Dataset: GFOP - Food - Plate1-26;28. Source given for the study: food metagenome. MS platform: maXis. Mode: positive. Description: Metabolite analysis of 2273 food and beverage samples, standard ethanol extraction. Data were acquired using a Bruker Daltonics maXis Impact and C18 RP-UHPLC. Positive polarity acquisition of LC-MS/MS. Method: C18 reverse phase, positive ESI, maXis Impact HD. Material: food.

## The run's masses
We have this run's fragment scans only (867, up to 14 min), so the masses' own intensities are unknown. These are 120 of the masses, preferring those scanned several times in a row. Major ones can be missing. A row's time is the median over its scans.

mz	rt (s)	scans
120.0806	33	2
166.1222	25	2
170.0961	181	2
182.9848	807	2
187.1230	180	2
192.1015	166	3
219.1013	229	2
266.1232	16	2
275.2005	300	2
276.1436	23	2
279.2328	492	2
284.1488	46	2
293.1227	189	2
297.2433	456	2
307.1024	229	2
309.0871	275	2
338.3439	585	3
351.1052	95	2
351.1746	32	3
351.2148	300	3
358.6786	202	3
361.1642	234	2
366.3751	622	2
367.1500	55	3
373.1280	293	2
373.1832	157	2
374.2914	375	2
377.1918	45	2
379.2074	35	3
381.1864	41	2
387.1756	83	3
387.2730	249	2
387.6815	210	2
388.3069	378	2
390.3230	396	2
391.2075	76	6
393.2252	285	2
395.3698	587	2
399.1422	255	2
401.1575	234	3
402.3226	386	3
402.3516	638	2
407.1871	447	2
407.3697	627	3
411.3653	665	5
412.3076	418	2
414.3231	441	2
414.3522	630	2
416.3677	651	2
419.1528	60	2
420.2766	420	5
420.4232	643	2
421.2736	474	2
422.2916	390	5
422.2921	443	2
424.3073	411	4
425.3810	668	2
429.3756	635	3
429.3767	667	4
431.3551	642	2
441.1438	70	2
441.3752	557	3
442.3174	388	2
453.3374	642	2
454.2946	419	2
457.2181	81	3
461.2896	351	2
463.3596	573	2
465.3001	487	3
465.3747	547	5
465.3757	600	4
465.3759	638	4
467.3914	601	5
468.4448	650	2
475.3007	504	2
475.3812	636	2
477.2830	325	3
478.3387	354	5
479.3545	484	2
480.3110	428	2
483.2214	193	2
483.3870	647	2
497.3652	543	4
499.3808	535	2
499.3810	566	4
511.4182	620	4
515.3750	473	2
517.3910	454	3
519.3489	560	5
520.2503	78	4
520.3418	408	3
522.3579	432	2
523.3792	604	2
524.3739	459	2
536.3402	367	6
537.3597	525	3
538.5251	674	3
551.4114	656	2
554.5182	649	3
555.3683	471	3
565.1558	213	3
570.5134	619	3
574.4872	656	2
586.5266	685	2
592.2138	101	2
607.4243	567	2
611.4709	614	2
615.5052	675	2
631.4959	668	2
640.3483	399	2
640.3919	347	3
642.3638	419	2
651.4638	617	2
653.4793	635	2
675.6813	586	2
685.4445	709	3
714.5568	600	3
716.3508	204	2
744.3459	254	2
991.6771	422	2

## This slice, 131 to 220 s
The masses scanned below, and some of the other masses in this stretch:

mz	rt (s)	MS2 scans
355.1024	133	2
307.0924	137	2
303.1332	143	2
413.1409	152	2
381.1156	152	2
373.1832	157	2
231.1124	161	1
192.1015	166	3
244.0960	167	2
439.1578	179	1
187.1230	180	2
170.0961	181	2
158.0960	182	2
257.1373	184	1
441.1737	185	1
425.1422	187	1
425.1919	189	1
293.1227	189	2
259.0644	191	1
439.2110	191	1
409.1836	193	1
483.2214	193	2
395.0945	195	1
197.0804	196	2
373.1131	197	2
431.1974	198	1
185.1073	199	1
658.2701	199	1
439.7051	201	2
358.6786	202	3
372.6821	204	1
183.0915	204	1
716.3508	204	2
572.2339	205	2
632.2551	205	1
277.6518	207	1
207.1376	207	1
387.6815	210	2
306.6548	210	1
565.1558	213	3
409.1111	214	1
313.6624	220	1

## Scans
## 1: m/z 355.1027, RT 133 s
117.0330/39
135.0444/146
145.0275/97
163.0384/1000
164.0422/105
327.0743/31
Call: Chlorogenic Acid, C16H18O9, [M+H]+, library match (level 2). SMILES O=C(C=Cc1ccc(O)c(O)c1)OC1CC(O)(C(=O)O)CC(O)C1O Could also be Cryptochlorogenic acid (O=C(C=Cc1ccc(O)c(O)c1)OC1C(O)CC(O)(C(=O)O)CC1O).
Assigned peaks:
  117.0330 = C8H5O+
  135.0444 = C8H7O2+
  145.0275 = C9H5O2+
  163.0384 = C9H7O3+ (loss of C7H12O6)

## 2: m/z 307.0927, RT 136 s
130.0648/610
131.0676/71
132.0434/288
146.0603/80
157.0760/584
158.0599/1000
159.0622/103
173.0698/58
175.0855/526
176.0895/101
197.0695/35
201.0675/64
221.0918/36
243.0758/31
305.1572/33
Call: Ion C14H15N2O6+, likely [M+H]+ of C14H14N2O6; structure open. (p = 0.96).
Assigned peaks:
  130.0648 = C9H8N+ (loss of C5H7NO6)
  132.0434 = C8H6NO+ (loss of C6H9NO5)
  146.0603 = C9H8NO+ (loss of C5H7NO5)
  157.0760 = C10H9N2+ (loss of C4H6O6)
  158.0599 = C10H8NO+ (loss of C4H7NO5)
  173.0698 = C10H9N2O+ (loss of C4H6O5)
  175.0855 = C10H11N2O+ (loss of C4H4O5)
  201.0675 = C11H9N2O2+ (loss of C3H6O4)

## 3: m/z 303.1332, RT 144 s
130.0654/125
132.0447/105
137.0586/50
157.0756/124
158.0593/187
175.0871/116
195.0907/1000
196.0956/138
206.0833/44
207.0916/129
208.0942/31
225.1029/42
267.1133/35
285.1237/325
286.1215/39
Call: Tentatively Aspergillspin B, OCC(O)C(O)CC(O)c1nccc2c1[nH]c1ccccc12 (C16H18N2O4, [M+H]+). (p = 0.60).
Assigned peaks:
  130.0654 = C9H8N+ (loss of C7H11NO4)
  132.0447 = C8H6NO+ (loss of C8H13NO3)
  137.0586 = C8H9O2+ (loss of C8H10N2O2)
  157.0756 = C10H9N2+ (loss of C6H10O4)
  158.0593 = C10H8NO+ (loss of C6H11NO3)
  175.0871 = C10H11N2O+ (loss of C6H8O3)
  195.0907 = C13H11N2+ (loss of C3H8O4)
  207.0916 = C14H11N2+
  225.1029 = C14H13N2O+ (loss of C2H6O3)
  285.1237 = C16H17N2O3+ (loss of H2O)
Possible structures for C16H18N2O4 [M+H]+ (probability):
  Aspergillspin B, OCC(O)C(O)CC(O)c1nccc2c1[nH]c1ccccc12 60%
  something else 40%

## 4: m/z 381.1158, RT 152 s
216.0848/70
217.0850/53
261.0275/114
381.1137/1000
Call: Composition C16H22NaO9+; not identified further. This ion alone may not settle the call.

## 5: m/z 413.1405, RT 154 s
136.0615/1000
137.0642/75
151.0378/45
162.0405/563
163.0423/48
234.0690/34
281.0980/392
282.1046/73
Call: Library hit: N6-Threonylcarbamoyladenosine; C15H20N6O8; [M+H]+; CC(O)C(NC(=O)Nc1ncnc2c1ncn2C1OC(CO)C(O)C1O)C(=O)O.
Assigned peaks:
  282.1046 = C7H16N5O7+ (loss of C8H5NO)

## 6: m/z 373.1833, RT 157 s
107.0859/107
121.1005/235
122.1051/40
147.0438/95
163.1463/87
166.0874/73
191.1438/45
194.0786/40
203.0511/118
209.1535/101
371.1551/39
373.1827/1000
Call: Ion C16H30NaO8+, likely [M+Na]+ of C16H30O8; structure open. (p = 0.92). Likely class: Fatty Acyls. A better scan would help confirm this.
Assigned peaks:
  107.0859 = C8H11+
  147.0438 = C9H7O2+
  191.1438 = C13H19O+
  373.1827 = C16H30NaO8+ (precursor)

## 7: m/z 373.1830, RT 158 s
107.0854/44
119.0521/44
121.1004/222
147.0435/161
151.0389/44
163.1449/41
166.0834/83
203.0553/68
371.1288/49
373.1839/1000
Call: Ion C16H30NaO8+, likely [M+Na]+ of C16H30O8; structure open. A better scan would help confirm this. (p = 0.92).
Assigned peaks:
  107.0854 = C8H11+
  151.0389 = C8H7O3+
  203.0553 = C8H11O6+
  373.1839 = C16H30NaO8+ (precursor)

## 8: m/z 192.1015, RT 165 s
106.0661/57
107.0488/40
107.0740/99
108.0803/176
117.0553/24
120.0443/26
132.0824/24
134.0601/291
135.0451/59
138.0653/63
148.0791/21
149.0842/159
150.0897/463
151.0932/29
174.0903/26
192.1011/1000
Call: Composition C11H14NO2+; not identified further. (p = 1.00).
Assigned peaks:
  106.0661 = C7H8N+ (loss of C4H6O2)
  107.0488 = C7H7O+ (loss of C4H7NO)
  108.0803 = C7H10N+ (loss of C4H4O2)
  120.0443 = C7H6NO+ (loss of C4H8O)
  132.0824 = C9H10N+ (loss of C2H4O2)
  134.0601 = C8H8NO+ (loss of C3H6O)
  135.0451 = C8H7O2+ (loss of C3H7N)
  150.0897 = C9H12NO+ (loss of C2H2O)
  174.0903 = C11H12NO+ (loss of H2O)
  192.1011 = C11H14NO2+ (precursor)

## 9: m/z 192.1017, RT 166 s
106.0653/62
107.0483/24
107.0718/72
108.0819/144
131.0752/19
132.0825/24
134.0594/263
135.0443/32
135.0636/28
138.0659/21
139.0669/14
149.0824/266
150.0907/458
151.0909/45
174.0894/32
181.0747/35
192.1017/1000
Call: Composition C11H14NO2+; not identified further. (p = 1.00).
Assigned peaks:
  106.0653 = C7H8N+ (loss of C4H6O2)
  107.0483 = C7H7O+ (loss of C4H7NO)
  108.0819 = C7H10N+ (loss of C4H4O2)
  132.0825 = C9H10N+ (loss of C2H4O2)
  134.0594 = C8H8NO+ (loss of C3H6O)
  135.0443 = C8H7O2+ (loss of C3H7N)
  150.0907 = C9H12NO+ (loss of C2H2O)
  192.1017 = C11H14NO2+ (precursor)

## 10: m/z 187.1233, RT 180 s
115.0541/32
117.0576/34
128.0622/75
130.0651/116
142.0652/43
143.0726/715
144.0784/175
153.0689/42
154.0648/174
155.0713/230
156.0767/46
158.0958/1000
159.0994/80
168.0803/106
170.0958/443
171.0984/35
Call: Tentatively Tetrahydroharman, CC1NCCc2c1[nH]c1ccccc21 (C12H14N2, [M+H]+). (p = 0.63).
Assigned peaks:
  130.0651 = C9H8N+ (loss of C3H7N)
  142.0652 = C10H8N+ (loss of C2H7N)
  158.0958 = C11H12N+ (loss of CH3N)
  170.0958 = C12H12N+ (loss of NH3)
Possible structures for C12H14N2 [M+H]+ (probability):
  Tetrahydroharman, CC1NCCc2c1[nH]c1ccccc21 63%
  1-methyl-2,3,4,5-tetrahydro-1H-pyrido[4,3-b]indole, CC1NCCc2[nH]c3ccccc3c21 6%
  something else 31%

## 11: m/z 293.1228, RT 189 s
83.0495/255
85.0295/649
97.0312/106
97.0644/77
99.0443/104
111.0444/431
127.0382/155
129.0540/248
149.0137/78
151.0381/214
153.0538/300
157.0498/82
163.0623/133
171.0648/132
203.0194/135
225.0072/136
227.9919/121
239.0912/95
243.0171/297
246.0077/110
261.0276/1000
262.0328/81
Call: Ion formula probably C12H21O8+. A better scan would help confirm this. (p = 0.80).
Assigned peaks:
  83.0495 = C5H7O+
  85.0295 = C4H5O2+
  97.0644 = C6H9O+ (loss of C6H12O7)
  99.0443 = C5H7O2+ (loss of C7H14O6)
  111.0444 = C6H7O2+ (loss of C6H14O6)
  127.0382 = C6H7O3+ (loss of C6H14O5)
  129.0540 = C6H9O3+ (loss of C6H12O5)
  151.0381 = C8H7O3+
  153.0538 = C8H9O3+
  157.0498 = C7H9O4+ (loss of C5H12O4)
  171.0648 = C8H11O4+ (loss of C4H10O4)
  239.0912 = C12H15O5+ (loss of 3 H2O)

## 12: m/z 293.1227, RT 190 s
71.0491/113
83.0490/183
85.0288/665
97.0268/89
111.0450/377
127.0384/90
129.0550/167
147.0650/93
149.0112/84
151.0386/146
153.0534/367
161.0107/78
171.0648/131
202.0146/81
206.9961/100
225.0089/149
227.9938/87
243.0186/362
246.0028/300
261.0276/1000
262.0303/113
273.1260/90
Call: Ion formula probably C12H21O8+. A better scan would help confirm this. (p = 0.77).
Assigned peaks:
  71.0491 = C4H7O+
  83.0490 = C5H7O+
  85.0288 = C4H5O2+
  97.0268 = C5H5O2+ (loss of C7H16O6)
  111.0450 = C6H7O2+ (loss of C6H14O6)
  127.0384 = C6H7O3+ (loss of C6H14O5)
  129.0550 = C6H9O3+ (loss of C6H12O5)
  147.0650 = C6H11O4+ (loss of C6H10O4)
  151.0386 = C8H7O3+
  153.0534 = C8H9O3+
  171.0648 = C8H11O4+ (loss of C4H10O4)

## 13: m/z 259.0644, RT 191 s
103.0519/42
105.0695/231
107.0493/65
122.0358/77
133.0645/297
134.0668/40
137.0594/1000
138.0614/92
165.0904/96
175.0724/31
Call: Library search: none. Ranked ion formulas (unconfirmed): C10H13FN2O3P+ 0.11.

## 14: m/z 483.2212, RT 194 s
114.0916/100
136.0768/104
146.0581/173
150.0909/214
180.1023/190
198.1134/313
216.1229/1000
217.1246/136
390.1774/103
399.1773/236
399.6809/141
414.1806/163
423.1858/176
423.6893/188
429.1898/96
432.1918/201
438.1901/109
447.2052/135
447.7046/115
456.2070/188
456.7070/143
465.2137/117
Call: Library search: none. No formula scored well. Neutral losses: H2O to 465.2137, HCN to 456.2070.

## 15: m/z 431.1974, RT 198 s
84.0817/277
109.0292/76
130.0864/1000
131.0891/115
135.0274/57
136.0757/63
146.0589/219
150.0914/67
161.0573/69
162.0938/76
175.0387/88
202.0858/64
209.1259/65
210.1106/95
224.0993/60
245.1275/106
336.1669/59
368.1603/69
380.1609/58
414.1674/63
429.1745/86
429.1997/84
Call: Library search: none. Ranked ion formulas (unconfirmed): C18H31N4O6S+ 0.11. Small ions: 84.0817 C5H10N+. Often a marker: 84.0817 (lysine or pipecolate immonium); isomers are possible.

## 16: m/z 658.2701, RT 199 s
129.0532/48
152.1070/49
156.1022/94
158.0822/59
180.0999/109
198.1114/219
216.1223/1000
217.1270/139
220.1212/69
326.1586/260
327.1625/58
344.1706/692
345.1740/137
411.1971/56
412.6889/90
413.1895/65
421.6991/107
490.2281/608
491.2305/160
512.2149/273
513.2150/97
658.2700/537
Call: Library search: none. Ranked ion formulas (unconfirmed): C30H44NO15+ 0.38. Neutral losses: C6H10O4 to 512.2149.

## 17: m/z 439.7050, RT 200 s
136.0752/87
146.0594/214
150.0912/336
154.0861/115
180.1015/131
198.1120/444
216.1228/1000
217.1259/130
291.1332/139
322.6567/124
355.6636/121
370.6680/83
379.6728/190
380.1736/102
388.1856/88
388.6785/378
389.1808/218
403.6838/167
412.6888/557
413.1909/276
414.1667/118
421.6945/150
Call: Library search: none. No formula scored well. Neutral losses: H2O to 421.6945, 2 H2O to 403.6838.

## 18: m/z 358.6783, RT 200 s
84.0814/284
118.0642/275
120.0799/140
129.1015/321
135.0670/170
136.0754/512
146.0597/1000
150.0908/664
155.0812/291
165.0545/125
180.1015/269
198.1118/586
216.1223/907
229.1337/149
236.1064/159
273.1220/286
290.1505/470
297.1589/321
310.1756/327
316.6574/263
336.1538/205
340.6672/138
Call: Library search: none. No formula scored well. Neutral losses: H2O to 340.6672. Small ions: 84.0814 C5H10N+. Often a marker: 84.0814 (lysine or pipecolate immonium); isomers are possible.

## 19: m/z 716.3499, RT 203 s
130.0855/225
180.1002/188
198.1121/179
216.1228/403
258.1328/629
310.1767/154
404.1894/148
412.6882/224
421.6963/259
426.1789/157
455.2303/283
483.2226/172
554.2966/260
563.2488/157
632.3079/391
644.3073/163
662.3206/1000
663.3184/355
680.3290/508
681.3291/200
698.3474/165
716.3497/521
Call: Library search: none. Ranked ion formulas (unconfirmed): C34H54NO15+ 0.27. Neutral losses: 2 H2O to 680.3290, 3 H2O to 662.3206, C6H10O5 to 554.2966.

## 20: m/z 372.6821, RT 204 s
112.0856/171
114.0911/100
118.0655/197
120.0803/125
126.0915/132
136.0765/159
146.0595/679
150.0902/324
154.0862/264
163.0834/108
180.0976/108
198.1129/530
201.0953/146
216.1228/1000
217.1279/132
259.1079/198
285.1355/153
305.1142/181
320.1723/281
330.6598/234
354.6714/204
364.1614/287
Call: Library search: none. No formula scored well. Neutral losses: H2O to 354.6714.

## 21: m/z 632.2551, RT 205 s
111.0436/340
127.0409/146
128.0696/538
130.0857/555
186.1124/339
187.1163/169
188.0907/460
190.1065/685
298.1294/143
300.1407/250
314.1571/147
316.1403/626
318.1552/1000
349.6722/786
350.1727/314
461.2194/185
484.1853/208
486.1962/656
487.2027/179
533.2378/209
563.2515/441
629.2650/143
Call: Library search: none. No formula scored well. Neutral losses: C6H10O4 to 486.1962.

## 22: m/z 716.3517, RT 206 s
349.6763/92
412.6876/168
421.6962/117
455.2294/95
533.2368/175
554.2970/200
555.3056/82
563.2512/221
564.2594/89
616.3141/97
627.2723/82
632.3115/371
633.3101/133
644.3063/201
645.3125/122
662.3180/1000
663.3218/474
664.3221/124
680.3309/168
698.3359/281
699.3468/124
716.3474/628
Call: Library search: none. Ranked ion formulas (unconfirmed): C34H54NO15+ 0.12. Neutral losses: H2O to 698.3359, 2 H2O to 680.3309, 3 H2O to 662.3180, C6H10O5 to 554.2970.

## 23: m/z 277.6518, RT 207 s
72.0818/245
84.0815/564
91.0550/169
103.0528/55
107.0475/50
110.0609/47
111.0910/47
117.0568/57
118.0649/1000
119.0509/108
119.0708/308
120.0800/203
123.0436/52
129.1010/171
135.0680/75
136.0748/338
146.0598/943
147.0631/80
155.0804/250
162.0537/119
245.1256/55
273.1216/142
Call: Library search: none. No formula scored well. Small ions: 72.0818 C4H10N+.

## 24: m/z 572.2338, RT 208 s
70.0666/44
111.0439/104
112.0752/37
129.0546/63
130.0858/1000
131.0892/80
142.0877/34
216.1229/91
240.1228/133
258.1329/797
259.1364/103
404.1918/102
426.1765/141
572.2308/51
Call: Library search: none. Ranked ion formulas (unconfirmed): C26H38NO13+ 0.34. Neutral losses: C6H10O4 to 426.1765.

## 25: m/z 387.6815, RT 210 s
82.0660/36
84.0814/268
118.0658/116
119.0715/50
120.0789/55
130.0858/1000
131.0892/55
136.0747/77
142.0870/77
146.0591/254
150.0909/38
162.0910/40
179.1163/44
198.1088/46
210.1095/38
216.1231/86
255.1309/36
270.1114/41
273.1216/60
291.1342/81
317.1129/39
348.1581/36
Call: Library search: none. No formula scored well. Small ions: 118.0658 C8H8N+, 84.0814 C5H10N+. Often a marker: 84.0814 (lysine or pipecolate immonium); isomers are possible.

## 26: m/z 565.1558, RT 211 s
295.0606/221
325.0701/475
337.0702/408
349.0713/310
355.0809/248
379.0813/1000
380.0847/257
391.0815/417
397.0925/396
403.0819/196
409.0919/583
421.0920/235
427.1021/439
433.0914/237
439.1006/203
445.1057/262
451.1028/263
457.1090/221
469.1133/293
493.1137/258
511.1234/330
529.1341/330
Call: Composition C26H29O14+; not identified further. (p = 1.00).
Assigned peaks:
  295.0606 = C17H11O5+
  325.0701 = C18H13O6+
  337.0702 = C19H13O6+
  355.0809 = C19H15O7+
  397.0925 = C21H17O8+ (loss of C5H12O6)
  403.0819 = C23H15O7+
  421.0920 = C23H17O8+
  427.1021 = C22H19O9+ (loss of C4H10O5)
  433.0914 = C24H17O8+
  439.1006 = C23H19O9+
  451.1028 = C24H19O9+
  457.1090 = C23H21O10+ (loss of C3H8O4)
  469.1133 = C24H21O10+
  493.1137 = C26H21O10+
  511.1234 = C26H23O11+ (loss of 3 H2O)
  529.1341 = C26H25O12+ (loss of 2 H2O)

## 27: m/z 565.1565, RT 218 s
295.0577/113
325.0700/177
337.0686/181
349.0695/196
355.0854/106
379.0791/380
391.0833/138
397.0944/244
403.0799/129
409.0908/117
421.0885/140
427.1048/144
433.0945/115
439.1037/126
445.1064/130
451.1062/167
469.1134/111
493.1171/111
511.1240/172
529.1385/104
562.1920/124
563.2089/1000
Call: Composition C26H29O14+; not identified further. (p = 0.99). Likely class: Flavonoids.
Assigned peaks:
  325.0700 = C18H13O6+
  337.0686 = C19H13O6+
  391.0833 = C15H19O12+ (loss of C11H10O2)
  403.0799 = C23H15O7+
  421.0885 = C23H17O8+
  469.1134 = C24H21O10+
  493.1171 = C26H21O10+
  511.1240 = C26H23O11+ (loss of 3 H2O)
  529.1385 = C26H25O12+ (loss of 2 H2O)

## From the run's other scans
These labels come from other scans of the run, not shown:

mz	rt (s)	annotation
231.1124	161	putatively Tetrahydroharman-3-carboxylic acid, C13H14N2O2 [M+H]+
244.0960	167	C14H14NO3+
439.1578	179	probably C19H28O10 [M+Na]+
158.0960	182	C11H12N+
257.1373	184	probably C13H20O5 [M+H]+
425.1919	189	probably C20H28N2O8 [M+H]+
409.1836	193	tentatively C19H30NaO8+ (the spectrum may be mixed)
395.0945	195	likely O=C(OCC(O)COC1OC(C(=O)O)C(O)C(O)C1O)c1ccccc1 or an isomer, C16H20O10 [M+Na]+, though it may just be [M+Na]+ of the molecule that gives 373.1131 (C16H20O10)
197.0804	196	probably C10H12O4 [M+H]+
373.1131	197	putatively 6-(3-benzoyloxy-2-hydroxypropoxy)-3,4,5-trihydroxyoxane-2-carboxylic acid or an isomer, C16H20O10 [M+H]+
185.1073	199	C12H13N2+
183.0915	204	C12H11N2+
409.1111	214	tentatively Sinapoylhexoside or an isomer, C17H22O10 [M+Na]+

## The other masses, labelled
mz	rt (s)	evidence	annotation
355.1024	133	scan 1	putatively Chlorogenic Acid or an isomer, C16H18O9 [M+H]+
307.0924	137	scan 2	probably C14H14N2O6 [M+H]+
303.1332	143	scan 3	tentatively Aspergillspin B, C16H18N2O4 [M+H]+
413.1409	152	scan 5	putatively N6-Threonylcarbamoyladenosine, C15H20N6O8 [M+H]+
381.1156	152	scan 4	probably C16H22NaO9+
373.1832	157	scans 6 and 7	probably C16H30O8 [M+Na]+
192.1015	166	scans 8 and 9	C11H14NO2+
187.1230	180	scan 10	tentatively Tetrahydroharman, C12H14N2 [M+H]+
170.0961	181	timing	probably [M+H-NH3]+ of the molecule that gives 187.1230 (tentatively Tetrahydroharman)
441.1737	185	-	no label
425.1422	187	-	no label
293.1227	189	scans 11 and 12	tentatively C12H21O8+
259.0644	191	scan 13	no label
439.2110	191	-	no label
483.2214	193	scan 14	no label
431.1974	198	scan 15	no label
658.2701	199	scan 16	no label
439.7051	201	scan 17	no label
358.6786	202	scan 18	no label
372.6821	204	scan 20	no label
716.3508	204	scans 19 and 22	no label
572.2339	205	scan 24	no label
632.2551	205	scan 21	no label
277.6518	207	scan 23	no label
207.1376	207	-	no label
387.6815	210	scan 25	no label
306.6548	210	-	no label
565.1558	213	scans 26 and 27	C26H29O14+
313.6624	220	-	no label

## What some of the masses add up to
- At 180 s, 2 masses probably come from one molecule, tentatively Tetrahydroharman (C12H14N2): 187.1230 [M+H]+ and 170.0961 [M+H-NH3]+.